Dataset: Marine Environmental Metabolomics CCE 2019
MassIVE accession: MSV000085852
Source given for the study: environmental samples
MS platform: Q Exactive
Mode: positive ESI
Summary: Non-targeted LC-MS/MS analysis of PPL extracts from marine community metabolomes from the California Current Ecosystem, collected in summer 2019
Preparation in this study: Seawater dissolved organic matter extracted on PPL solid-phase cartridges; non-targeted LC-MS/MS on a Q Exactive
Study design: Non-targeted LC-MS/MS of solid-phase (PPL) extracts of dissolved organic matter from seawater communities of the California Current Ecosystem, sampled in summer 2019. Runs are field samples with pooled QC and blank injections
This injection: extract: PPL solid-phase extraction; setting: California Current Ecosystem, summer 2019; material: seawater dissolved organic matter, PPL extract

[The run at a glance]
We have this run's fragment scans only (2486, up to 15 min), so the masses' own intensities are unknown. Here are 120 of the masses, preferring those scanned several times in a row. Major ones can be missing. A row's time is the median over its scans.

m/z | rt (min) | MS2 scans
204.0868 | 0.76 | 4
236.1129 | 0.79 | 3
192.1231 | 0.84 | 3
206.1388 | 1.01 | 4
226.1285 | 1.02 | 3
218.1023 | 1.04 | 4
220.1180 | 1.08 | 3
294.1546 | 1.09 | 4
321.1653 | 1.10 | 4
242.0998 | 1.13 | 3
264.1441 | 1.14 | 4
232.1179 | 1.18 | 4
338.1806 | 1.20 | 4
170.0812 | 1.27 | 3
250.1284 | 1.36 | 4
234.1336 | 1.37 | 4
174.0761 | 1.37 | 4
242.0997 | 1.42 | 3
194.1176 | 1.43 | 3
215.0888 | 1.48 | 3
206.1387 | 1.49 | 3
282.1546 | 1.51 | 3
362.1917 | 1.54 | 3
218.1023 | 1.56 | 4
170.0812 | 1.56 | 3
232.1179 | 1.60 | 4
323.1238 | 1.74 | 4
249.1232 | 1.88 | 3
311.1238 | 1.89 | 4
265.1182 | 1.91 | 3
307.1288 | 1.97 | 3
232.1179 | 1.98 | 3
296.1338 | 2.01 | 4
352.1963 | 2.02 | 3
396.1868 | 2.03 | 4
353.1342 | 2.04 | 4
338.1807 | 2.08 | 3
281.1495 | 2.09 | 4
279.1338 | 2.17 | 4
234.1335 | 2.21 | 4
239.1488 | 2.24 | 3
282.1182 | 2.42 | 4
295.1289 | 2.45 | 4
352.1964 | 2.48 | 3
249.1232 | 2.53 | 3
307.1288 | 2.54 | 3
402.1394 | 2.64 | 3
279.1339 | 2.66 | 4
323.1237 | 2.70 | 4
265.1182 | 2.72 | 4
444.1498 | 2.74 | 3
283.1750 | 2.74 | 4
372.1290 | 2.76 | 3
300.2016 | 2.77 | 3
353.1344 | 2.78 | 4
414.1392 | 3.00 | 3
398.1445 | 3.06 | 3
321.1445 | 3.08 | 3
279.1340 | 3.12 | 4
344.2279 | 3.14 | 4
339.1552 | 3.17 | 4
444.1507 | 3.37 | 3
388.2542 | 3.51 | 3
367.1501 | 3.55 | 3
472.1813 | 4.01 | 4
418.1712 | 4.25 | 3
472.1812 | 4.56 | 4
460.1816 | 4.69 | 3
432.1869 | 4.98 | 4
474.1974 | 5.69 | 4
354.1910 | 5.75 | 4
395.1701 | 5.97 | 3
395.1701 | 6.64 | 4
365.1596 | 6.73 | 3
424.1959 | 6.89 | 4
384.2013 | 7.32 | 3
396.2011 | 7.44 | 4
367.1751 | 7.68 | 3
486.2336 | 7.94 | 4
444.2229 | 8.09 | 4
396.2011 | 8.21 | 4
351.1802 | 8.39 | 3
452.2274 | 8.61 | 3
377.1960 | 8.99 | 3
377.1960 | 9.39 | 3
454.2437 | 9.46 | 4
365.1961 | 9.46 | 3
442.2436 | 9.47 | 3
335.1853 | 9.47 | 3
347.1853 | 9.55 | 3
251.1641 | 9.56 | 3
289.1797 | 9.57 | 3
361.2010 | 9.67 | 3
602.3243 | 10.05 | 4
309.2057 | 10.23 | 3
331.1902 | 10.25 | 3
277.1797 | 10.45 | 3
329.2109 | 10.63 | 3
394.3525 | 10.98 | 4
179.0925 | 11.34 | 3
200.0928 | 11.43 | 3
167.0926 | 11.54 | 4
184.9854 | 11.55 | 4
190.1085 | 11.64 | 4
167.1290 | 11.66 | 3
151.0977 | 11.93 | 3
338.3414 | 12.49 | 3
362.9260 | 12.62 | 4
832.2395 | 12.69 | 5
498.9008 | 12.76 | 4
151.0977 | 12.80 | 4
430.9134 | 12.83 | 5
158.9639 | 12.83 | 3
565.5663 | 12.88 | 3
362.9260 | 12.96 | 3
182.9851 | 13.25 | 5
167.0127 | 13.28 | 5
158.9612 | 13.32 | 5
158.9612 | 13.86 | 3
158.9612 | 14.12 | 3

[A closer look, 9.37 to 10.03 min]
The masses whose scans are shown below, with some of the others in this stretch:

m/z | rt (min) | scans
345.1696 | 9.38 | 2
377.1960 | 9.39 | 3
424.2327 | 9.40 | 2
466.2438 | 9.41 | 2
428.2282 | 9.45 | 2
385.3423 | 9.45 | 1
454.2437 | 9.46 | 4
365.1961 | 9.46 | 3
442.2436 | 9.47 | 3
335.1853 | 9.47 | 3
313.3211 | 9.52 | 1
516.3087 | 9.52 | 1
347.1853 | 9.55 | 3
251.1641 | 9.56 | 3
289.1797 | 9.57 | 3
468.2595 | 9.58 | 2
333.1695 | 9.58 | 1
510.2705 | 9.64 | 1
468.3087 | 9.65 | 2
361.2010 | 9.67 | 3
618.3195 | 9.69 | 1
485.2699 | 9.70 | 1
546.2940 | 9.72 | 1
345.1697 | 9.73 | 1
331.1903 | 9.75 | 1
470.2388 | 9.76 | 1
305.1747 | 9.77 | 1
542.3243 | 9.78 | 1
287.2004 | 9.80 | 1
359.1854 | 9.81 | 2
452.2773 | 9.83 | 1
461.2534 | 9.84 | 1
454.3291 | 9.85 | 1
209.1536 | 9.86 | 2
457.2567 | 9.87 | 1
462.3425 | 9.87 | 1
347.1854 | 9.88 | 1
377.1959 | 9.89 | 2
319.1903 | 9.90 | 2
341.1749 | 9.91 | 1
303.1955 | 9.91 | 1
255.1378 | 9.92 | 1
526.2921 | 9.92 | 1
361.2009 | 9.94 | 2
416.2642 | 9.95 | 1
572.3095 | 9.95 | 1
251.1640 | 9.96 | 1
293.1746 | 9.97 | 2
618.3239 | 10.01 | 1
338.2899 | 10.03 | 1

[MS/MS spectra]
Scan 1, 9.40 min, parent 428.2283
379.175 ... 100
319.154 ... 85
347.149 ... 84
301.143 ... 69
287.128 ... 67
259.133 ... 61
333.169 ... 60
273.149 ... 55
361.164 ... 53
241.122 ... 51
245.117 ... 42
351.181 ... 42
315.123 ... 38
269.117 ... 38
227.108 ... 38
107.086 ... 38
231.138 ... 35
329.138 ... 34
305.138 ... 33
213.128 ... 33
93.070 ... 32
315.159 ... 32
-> Ion C21H34NO8+, likely [M+NH4]+ of C21H30O8; structure open.
Fragment ions: 93.070 C7H9+; 107.086 C8H11+; 213.128 C15H17O+; 227.108 C15H15O2+; 231.138 C15H19O2+; 301.143 C18H21O4+; 315.123 C18H19O5+; 315.159 C19H23O4+; 319.154 C18H23O5+; 333.169 C19H25O5+; 347.149 C19H23O6+; 351.181 C19H27O6+; 361.164 C20H25O6+; 379.175 C20H27O7+

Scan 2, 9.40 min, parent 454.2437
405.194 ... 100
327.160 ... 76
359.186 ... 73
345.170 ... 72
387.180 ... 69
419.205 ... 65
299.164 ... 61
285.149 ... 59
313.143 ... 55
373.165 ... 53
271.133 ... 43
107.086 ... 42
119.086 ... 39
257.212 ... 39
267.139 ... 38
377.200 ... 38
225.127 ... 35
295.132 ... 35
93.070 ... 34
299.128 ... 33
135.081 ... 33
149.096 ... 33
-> Ion C23H36NO8+, likely [M+NH4]+ of C23H32O8; structure open.
Fragment ions: 93.070 C7H9+; 107.086 C8H11+; 119.086 C9H11+; 135.081 C9H11O+; 149.096 C10H13O+; 257.212 C15H29O3+; 327.160 C20H23O4+; 345.170 C20H25O5+; 359.186 C21H27O5+; 373.165 C21H25O6+; 387.180 C22H27O6+; 405.194 C22H29O7+

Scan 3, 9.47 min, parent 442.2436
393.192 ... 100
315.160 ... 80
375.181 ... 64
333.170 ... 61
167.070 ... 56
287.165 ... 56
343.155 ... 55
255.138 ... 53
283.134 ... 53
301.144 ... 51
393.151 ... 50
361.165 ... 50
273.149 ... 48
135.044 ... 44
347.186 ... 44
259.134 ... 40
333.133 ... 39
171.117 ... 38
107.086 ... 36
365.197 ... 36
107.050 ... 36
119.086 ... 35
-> Ion C22H36NO8+, likely [M+NH4]+ of C22H32O8; structure open.
Fragment ions: 107.050 C7H7O+; 107.086 C8H11+; 119.086 C9H11+; 135.044 C8H7O2+; 167.070 C9H11O3+; 171.117 C13H15+; 315.160 C19H23O4+; 333.170 C19H25O5+; 343.155 C20H23O5+; 347.186 C20H27O5+; 361.165 C20H25O6+; 365.197 C20H29O6+; 375.181 C21H27O6+; 393.192 C21H29O7+

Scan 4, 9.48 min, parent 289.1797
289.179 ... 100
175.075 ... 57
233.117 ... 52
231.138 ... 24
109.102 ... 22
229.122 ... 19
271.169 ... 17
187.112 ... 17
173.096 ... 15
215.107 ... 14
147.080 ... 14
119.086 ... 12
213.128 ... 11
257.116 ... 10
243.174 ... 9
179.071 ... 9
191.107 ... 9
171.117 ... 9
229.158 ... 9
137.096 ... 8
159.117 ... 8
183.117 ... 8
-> Ion formula C18H25O3+; adduct and structure open. Class: Prenol lipids.
Fragment ions: 109.102 C8H13+; 119.086 C9H11+; 137.096 C9H13O+; 147.080 C10H11O+; 159.117 C12H15+; 171.117 C13H15+; 173.096 C12H13O+; 175.075 C11H11O2+; 179.071 C10H11O3+; 183.117 C14H15+; 187.112 C13H15O+; 191.107 C12H15O2+; 213.128 C15H17O+; 215.107 C14H15O2+; 229.122 C15H17O2+; 231.138 C15H19O2+; 233.117 C14H17O3+; 243.174 C17H23O+; 271.169 C18H23O2+; 289.179 C18H25O3+ (precursor)

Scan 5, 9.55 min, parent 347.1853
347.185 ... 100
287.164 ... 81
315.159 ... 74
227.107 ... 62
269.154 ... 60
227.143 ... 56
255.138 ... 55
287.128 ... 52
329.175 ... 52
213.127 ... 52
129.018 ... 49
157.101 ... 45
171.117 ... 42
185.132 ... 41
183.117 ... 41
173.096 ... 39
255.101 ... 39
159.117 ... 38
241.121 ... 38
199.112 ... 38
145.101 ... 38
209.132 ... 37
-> Ion formula C20H27O5+; adduct and structure open.
Fragment ions: 129.018 C5H5O4+; 145.101 C11H13+; 157.101 C12H13+; 159.117 C12H15+; 171.117 C13H15+; 173.096 C12H13O+; 183.117 C14H15+; 185.132 C14H17+; 199.112 C14H15O+; 209.132 C16H17+; 213.127 C15H17O+; 227.107 C15H15O2+; 227.143 C16H19O+; 255.138 C17H19O2+; 269.154 C18H21O2+; 287.128 C17H19O4+; 287.164 C18H23O3+; 315.159 C19H23O4+; 329.175 C20H25O4+; 347.185 C20H27O5+ (precursor)

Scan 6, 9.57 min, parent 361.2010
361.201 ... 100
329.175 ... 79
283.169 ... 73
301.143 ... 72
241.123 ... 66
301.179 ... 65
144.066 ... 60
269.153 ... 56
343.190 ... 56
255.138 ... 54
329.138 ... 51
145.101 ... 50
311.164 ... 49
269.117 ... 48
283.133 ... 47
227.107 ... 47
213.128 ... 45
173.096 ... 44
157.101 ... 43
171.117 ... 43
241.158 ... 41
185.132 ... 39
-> Ion formula C21H29O5+; adduct and structure open.
Fragment ions: 145.101 C11H13+; 157.101 C12H13+; 171.117 C13H15+; 173.096 C12H13O+; 185.132 C14H17+; 213.128 C15H17O+; 227.107 C15H15O2+; 241.123 C16H17O2+; 241.158 C17H21O+; 255.138 C17H19O2+; 269.153 C18H21O2+; 283.133 C18H19O3+; 283.169 C19H23O2+; 301.143 C18H21O4+; 301.179 C19H25O3+; 311.164 C20H23O3+; 329.175 C20H25O4+; 343.190 C21H27O4+; 361.201 C21H29O5+ (precursor)

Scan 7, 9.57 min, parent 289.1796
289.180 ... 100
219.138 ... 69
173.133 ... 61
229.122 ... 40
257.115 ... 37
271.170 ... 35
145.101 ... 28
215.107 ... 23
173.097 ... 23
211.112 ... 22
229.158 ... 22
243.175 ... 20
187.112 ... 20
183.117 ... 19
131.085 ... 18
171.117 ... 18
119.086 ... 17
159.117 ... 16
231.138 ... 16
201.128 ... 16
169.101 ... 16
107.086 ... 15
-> Ion formula C18H25O3+; adduct and structure open.
Fragment ions: 107.086 C8H11+; 119.086 C9H11+; 131.085 C10H11+; 145.101 C11H13+; 159.117 C12H15+; 169.101 C13H13+; 171.117 C13H15+; 173.097 C12H13O+; 173.133 C13H17+; 183.117 C14H15+; 187.112 C13H15O+; 201.128 C14H17O+; 211.112 C15H15O+; 215.107 C14H15O2+; 219.138 C14H19O2+; 229.122 C15H17O2+; 231.138 C15H19O2+; 243.175 C17H23O+; 271.170 C18H23O2+; 289.180 C18H25O3+ (precursor)

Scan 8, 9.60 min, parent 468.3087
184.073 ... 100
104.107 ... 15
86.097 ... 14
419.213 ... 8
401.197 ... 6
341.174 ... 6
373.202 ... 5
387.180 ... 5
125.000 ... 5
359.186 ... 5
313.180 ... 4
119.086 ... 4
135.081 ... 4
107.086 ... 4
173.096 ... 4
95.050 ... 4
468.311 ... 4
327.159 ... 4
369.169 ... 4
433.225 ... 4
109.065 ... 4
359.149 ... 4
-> Lipid: LPC 14:0 (C22H46NO7P, [M+H]+).
Fragment ions: 86.097 C5H12N+; 104.107 C5H14NO+; 119.086 C9H11+; 125.000 C2H6O4P+; 135.081 C9H11O+; 184.073 C5H15NO4P+; 341.174 C14H30O7P+; 468.311 C22H47NO7P+ (precursor)

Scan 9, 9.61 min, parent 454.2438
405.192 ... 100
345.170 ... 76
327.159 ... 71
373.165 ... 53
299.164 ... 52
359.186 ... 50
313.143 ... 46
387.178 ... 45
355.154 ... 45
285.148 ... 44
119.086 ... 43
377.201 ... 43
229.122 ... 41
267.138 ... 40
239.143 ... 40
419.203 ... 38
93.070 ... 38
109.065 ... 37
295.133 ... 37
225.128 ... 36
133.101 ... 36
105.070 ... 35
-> Ion C23H36NO8+, likely [M+NH4]+ of C23H32O8; structure open.
Fragment ions: 93.070 C7H9+; 105.070 C8H9+; 109.065 C7H9O+; 119.086 C9H11+; 133.101 C10H13+; 225.128 C16H17O+; 229.122 C15H17O2+; 239.143 C17H19O+; 327.159 C20H23O4+; 345.170 C20H25O5+; 355.154 C21H23O5+; 359.186 C21H27O5+; 373.165 C21H25O6+; 405.192 C22H29O7+

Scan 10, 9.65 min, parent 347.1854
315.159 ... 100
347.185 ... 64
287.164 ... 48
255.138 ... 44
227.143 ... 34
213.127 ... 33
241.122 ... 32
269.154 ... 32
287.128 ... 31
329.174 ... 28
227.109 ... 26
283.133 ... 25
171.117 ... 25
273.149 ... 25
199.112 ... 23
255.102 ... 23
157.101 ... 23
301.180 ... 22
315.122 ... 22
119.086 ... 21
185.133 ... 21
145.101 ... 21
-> Ion formula C20H27O5+; adduct and structure open.
Fragment ions: 119.086 C9H11+; 145.101 C11H13+; 157.101 C12H13+; 171.117 C13H15+; 185.133 C14H17+; 199.112 C14H15O+; 213.127 C15H17O+; 241.122 C16H17O2+; 255.138 C17H19O2+; 269.154 C18H21O2+; 273.149 C17H21O3+; 283.133 C18H19O3+; 287.128 C17H19O4+; 287.164 C18H23O3+; 301.180 C19H25O3+; 315.159 C19H23O4+; 329.174 C20H25O4+; 347.185 C20H27O5+ (precursor)

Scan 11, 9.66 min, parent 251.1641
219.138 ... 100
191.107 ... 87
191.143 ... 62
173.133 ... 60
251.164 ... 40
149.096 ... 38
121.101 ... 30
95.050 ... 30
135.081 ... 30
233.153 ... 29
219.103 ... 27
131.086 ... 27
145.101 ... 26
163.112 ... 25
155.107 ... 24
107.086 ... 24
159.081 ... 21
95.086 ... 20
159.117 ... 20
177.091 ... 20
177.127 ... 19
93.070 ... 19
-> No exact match. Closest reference: artemisinin, CC1CCC2C(C)C(=O)OC3OC4(C)CCC1C32OO4 ([M+H-H2O]+ 265.1434), shifted by -13.9793 (+H2 -O). That gives C15H23O3+. Treat the relationship as a lead only.
Fragment ions: 93.070 C7H9+; 95.050 C6H7O+; 95.086 C7H11+; 107.086 C8H11+; 121.101 C9H13+; 131.086 C10H11+; 135.081 C9H11O+; 145.101 C11H13+; 149.096 C10H13O+; 159.117 C12H15+; 163.112 C11H15O+; 173.133 C13H17+; 177.091 C11H13O2+; 177.127 C12H17O+; 191.107 C12H15O2+; 191.143 C13H19O+; 219.138 C14H19O2+; 233.153 C15H21O2+; 251.164 C15H23O3+ (precursor)

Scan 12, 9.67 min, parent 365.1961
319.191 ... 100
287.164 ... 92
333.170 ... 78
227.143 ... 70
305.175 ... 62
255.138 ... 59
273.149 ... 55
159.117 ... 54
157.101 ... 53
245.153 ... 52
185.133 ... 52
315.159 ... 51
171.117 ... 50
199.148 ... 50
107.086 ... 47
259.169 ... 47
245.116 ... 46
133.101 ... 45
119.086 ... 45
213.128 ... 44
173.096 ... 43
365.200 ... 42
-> Ion C20H29O6+, likely [M+H]+ of C20H28O6; structure open.
Fragment ions: 107.086 C8H11+; 119.086 C9H11+; 133.101 C10H13+; 157.101 C12H13+; 159.117 C12H15+; 171.117 C13H15+; 173.096 C12H13O+; 185.133 C14H17+; 199.148 C15H19+; 213.128 C15H17O+; 255.138 C17H19O2+; 259.169 C17H23O2+; 273.149 C17H21O3+; 287.164 C18H23O3+; 305.175 C18H25O4+; 315.159 C19H23O4+; 319.191 C19H27O4+; 333.170 C19H25O5+; 365.200 C20H29O6+ (precursor)

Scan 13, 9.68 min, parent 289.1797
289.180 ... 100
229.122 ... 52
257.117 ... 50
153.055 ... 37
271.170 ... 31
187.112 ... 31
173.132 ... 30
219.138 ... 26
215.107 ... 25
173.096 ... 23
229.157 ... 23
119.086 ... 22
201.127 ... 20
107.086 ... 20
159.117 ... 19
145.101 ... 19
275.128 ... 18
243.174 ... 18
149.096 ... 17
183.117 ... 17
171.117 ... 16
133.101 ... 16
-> Ion formula C18H25O3+; adduct and structure open.
Fragment ions: 107.086 C8H11+; 119.086 C9H11+; 133.101 C10H13+; 145.101 C11H13+; 149.096 C10H13O+; 153.055 C8H9O3+; 159.117 C12H15+; 171.117 C13H15+; 173.096 C12H13O+; 173.132 C13H17+; 183.117 C14H15+; 187.112 C13H15O+; 201.127 C14H17O+; 215.107 C14H15O2+; 219.138 C14H19O2+; 229.122 C15H17O2+; 271.170 C18H23O2+; 289.180 C18H25O3+ (precursor)

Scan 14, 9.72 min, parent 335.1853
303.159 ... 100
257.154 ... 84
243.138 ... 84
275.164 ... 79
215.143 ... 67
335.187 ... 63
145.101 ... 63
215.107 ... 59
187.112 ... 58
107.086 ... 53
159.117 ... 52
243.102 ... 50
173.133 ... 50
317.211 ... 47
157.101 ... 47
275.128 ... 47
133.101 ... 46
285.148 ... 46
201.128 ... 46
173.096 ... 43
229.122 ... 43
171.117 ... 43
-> Ion formula C19H27O5+; adduct and structure open.
Fragment ions: 107.086 C8H11+; 133.101 C10H13+; 145.101 C11H13+; 157.101 C12H13+; 159.117 C12H15+; 171.117 C13H15+; 173.096 C12H13O+; 173.133 C13H17+; 187.112 C13H15O+; 201.128 C14H17O+; 215.107 C14H15O2+; 215.143 C15H19O+; 229.122 C15H17O2+; 243.138 C16H19O2+; 257.154 C17H21O2+; 275.128 C16H19O4+; 275.164 C17H23O3+; 285.148 C18H21O3+; 303.159 C18H23O4+; 335.187 C19H27O5+ (precursor)

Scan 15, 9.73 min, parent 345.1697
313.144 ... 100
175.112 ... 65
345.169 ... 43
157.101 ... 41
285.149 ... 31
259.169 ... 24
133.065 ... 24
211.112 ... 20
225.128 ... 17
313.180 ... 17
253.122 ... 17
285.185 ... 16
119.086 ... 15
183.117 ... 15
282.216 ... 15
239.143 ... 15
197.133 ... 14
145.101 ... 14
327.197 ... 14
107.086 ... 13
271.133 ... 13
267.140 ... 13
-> Ion formula C20H25O5+; adduct and structure open.
Fragment ions: 107.086 C8H11+; 119.086 C9H11+; 133.065 C9H9O+; 145.101 C11H13+; 157.101 C12H13+; 175.112 C12H15O+; 183.117 C14H15+; 197.133 C15H17+; 211.112 C15H15O+; 225.128 C16H17O+; 239.143 C17H19O+; 259.169 C17H23O2+; 271.133 C17H19O3+; 285.149 C18H21O3+; 313.144 C19H21O4+; 345.169 C20H25O5+ (precursor)

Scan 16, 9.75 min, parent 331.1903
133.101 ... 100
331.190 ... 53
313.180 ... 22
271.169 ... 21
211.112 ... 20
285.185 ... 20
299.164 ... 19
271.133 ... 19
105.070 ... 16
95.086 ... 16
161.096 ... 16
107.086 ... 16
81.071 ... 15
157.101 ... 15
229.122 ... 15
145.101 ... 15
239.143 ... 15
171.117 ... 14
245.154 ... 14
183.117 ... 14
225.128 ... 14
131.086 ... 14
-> Best formula C20H26O4 as [M+H]+; not identified further.
Fragment ions: 81.071 C6H9+; 95.086 C7H11+; 105.070 C8H9+; 107.086 C8H11+; 131.086 C10H11+; 133.101 C10H13+; 145.101 C11H13+; 157.101 C12H13+; 161.096 C11H13O+; 171.117 C13H15+; 183.117 C14H15+; 211.112 C15H15O+; 225.128 C16H17O+; 229.122 C15H17O2+; 239.143 C17H19O+; 245.154 C16H21O2+; 271.133 C17H19O3+; 271.169 C18H23O2+; 285.185 C19H25O2+; 299.164 C19H23O3+; 313.180 C20H25O3+; 331.190 C20H27O4+ (precursor)

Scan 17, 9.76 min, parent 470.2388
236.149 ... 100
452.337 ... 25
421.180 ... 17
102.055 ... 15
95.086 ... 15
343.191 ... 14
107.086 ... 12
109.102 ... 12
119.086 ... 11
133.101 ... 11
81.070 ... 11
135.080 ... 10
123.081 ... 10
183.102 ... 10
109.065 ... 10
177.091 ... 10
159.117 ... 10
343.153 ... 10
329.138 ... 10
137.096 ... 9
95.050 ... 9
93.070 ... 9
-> Ion formula C23H36NO9+; adduct and structure open. A better scan would help confirm this.
Fragment ions: 81.070 C6H9+; 93.070 C7H9+; 95.050 C6H7O+; 95.086 C7H11+; 107.086 C8H11+; 109.065 C7H9O+; 109.102 C8H13+; 119.086 C9H11+; 123.081 C8H11O+; 133.101 C10H13+; 135.080 C9H11O+; 137.096 C9H13O+; 159.117 C12H15+; 177.091 C11H13O2+; 183.102 C10H15O3+; 236.149 C10H22NO5+; 343.191 C21H27O4+

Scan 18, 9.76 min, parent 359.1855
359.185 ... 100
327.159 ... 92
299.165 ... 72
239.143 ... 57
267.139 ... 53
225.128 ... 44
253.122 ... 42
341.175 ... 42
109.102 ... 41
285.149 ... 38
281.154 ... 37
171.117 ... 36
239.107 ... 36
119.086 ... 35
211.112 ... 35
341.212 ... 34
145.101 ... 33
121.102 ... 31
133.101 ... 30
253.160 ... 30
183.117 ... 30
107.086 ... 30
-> Ion formula C21H27O5+; adduct and structure open.
Fragment ions: 107.086 C8H11+; 109.102 C8H13+; 119.086 C9H11+; 121.102 C9H13+; 133.101 C10H13+; 145.101 C11H13+; 171.117 C13H15+; 183.117 C14H15+; 211.112 C15H15O+; 225.128 C16H17O+; 239.107 C16H15O2+; 239.143 C17H19O+; 253.122 C17H17O2+; 253.160 C18H21O+; 267.139 C18H19O2+; 281.154 C19H21O2+; 285.149 C18H21O3+; 299.165 C19H23O3+; 327.159 C20H23O4+; 341.175 C21H25O4+; 359.185 C21H27O5+ (precursor)

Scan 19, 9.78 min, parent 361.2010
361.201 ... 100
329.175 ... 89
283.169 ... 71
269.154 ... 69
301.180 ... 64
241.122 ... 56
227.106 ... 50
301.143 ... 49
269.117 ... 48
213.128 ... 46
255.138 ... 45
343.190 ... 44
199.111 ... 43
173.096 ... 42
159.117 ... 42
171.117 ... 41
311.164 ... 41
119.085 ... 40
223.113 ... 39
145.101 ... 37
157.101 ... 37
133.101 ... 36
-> Ion formula C21H29O5+; adduct and structure open.
Fragment ions: 119.085 C9H11+; 133.101 C10H13+; 145.101 C11H13+; 157.101 C12H13+; 159.117 C12H15+; 171.117 C13H15+; 173.096 C12H13O+; 199.111 C14H15O+; 213.128 C15H17O+; 227.106 C15H15O2+; 241.122 C16H17O2+; 255.138 C17H19O2+; 269.154 C18H21O2+; 283.169 C19H23O2+; 301.143 C18H21O4+; 301.180 C19H25O3+; 311.164 C20H23O3+; 329.175 C20H25O4+; 343.190 C21H27O4+; 361.201 C21H29O5+ (precursor)

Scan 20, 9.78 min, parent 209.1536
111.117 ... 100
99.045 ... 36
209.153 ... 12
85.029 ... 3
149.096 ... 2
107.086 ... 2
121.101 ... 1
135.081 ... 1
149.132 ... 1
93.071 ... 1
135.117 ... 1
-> Ion formula C13H21O2+; adduct and structure open.
Fragment ions: 99.045 C5H7O2+; 111.117 C8H15+; 209.153 C13H21O2+ (precursor)

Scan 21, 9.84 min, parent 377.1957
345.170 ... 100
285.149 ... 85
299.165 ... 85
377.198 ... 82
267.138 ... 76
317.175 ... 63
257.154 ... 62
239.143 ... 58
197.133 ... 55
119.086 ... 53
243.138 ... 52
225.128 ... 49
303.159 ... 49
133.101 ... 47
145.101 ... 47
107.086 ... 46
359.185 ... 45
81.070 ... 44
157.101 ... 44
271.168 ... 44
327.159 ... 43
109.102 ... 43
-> Ion C21H29O6+, likely [M+H]+ of C21H28O6; structure open. Class: Prenol lipids.
Fragment ions: 81.070 C6H9+; 107.086 C8H11+; 109.102 C8H13+; 119.086 C9H11+; 133.101 C10H13+; 145.101 C11H13+; 157.101 C12H13+; 197.133 C15H17+; 225.128 C16H17O+; 239.143 C17H19O+; 243.138 C16H19O2+; 257.154 C17H21O2+; 267.138 C18H19O2+; 285.149 C18H21O3+; 299.165 C19H23O3+; 303.159 C18H23O4+; 317.175 C19H25O4+; 327.159 C20H23O4+; 345.170 C20H25O5+; 359.185 C21H27O5+; 377.198 C21H29O6+ (precursor)

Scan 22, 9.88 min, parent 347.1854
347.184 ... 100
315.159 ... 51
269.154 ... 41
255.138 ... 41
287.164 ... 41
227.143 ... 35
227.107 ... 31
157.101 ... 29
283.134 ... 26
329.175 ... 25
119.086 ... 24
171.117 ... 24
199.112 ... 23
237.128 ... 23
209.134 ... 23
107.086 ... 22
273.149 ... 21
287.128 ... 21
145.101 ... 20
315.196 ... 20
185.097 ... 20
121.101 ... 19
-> Ion formula C20H27O5+; adduct and structure open.
Fragment ions: 107.086 C8H11+; 119.086 C9H11+; 121.101 C9H13+; 145.101 C11H13+; 157.101 C12H13+; 171.117 C13H15+; 185.097 C13H13O+; 199.112 C14H15O+; 209.134 C16H17+; 227.107 C15H15O2+; 227.143 C16H19O+; 237.128 C17H17O+; 255.138 C17H19O2+; 269.154 C18H21O2+; 273.149 C17H21O3+; 283.134 C18H19O3+; 287.128 C17H19O4+; 287.164 C18H23O3+; 315.159 C19H23O4+; 329.175 C20H25O4+; 347.184 C20H27O5+ (precursor)

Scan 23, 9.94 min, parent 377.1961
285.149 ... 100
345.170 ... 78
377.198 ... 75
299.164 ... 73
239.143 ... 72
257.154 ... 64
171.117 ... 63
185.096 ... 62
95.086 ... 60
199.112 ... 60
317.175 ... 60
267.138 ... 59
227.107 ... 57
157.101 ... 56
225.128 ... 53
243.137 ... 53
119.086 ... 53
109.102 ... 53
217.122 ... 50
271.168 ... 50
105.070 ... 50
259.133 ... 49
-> Ion C21H29O6+, likely [M+H]+ of C21H28O6; structure open. Class: Prenol lipids.
Fragment ions: 95.086 C7H11+; 105.070 C8H9+; 109.102 C8H13+; 119.086 C9H11+; 157.101 C12H13+; 171.117 C13H15+; 185.096 C13H13O+; 199.112 C14H15O+; 225.128 C16H17O+; 227.107 C15H15O2+; 239.143 C17H19O+; 257.154 C17H21O2+; 259.133 C16H19O3+; 267.138 C18H19O2+; 285.149 C18H21O3+; 299.164 C19H23O3+; 317.175 C19H25O4+; 345.170 C20H25O5+; 377.198 C21H29O6+ (precursor)

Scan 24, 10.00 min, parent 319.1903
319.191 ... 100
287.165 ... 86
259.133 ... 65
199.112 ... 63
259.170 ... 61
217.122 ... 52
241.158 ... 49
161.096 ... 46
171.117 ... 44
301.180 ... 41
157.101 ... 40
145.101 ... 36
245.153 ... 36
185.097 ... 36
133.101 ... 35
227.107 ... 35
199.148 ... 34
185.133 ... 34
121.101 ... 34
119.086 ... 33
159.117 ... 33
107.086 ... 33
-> Ion formula C19H27O4+; adduct and structure open.
Fragment ions: 107.086 C8H11+; 119.086 C9H11+; 121.101 C9H13+; 133.101 C10H13+; 145.101 C11H13+; 157.101 C12H13+; 159.117 C12H15+; 161.096 C11H13O+; 171.117 C13H15+; 185.097 C13H13O+; 185.133 C14H17+; 199.112 C14H15O+; 199.148 C15H19+; 217.122 C14H17O2+; 241.158 C17H21O+; 245.153 C16H21O2+; 259.133 C16H19O3+; 259.170 C17H23O2+; 287.165 C18H23O3+; 301.180 C19H25O3+; 319.191 C19H27O4+ (precursor)

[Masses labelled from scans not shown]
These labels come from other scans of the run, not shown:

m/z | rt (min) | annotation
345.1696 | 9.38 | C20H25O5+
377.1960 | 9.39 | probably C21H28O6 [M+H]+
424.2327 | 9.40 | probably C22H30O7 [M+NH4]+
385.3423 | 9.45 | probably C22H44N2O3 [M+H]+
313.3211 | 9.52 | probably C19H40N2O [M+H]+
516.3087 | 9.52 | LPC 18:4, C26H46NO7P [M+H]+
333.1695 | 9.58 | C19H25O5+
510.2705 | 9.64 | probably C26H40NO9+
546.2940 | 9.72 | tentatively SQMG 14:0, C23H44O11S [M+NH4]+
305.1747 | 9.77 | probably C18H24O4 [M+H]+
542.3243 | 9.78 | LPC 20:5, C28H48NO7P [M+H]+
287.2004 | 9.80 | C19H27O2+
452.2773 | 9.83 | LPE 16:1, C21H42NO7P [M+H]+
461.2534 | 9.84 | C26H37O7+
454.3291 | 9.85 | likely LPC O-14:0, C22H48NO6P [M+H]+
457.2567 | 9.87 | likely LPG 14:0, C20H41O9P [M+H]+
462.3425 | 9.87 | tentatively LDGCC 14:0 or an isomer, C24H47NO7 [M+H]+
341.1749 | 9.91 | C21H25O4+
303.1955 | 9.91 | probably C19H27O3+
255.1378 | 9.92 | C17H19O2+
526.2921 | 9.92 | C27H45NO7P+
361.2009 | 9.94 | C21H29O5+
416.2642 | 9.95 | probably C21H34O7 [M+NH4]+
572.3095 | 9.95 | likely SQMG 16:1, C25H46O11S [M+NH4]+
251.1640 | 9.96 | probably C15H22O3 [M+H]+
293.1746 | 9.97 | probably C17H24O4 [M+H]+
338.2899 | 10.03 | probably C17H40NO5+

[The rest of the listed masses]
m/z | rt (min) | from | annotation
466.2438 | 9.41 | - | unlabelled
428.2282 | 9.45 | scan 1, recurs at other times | probably C21H30O8 [M+NH4]+ (perhaps background, or a peak's tail)
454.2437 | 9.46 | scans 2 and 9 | probably C23H32O8 [M+NH4]+
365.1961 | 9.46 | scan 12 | probably C20H28O6 [M+H]+
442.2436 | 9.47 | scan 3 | probably C22H32O8 [M+NH4]+
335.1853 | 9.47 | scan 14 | C19H27O5+
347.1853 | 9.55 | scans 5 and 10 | C20H27O5+
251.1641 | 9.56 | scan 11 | C15H23O3+
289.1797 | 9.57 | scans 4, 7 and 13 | C18H25O3+
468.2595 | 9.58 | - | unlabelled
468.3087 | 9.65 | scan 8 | LPC 14:0, C22H46NO7P [M+H]+
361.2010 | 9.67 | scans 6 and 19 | C21H29O5+
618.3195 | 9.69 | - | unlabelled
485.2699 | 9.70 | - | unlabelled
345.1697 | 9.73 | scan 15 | C20H25O5+
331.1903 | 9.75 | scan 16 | probably C20H26O4 [M+H]+
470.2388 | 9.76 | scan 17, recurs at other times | probably C23H36NO9+ (perhaps background, or a peak's tail)
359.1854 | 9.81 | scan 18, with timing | probably [M+H-H2O]+ of the molecule that gives 377.1959 (C21H28O6)
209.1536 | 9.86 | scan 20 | C13H21O2+
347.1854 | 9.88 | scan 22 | C20H27O5+
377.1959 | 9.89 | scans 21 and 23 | probably C21H28O6 [M+H]+
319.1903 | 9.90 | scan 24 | C19H27O4+
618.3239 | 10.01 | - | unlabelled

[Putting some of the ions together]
- At 9.89 min, 2 masses probably come from one molecule, C21H28O6: 377.1959 [M+H]+ and 359.1854 [M+H-H2O]+.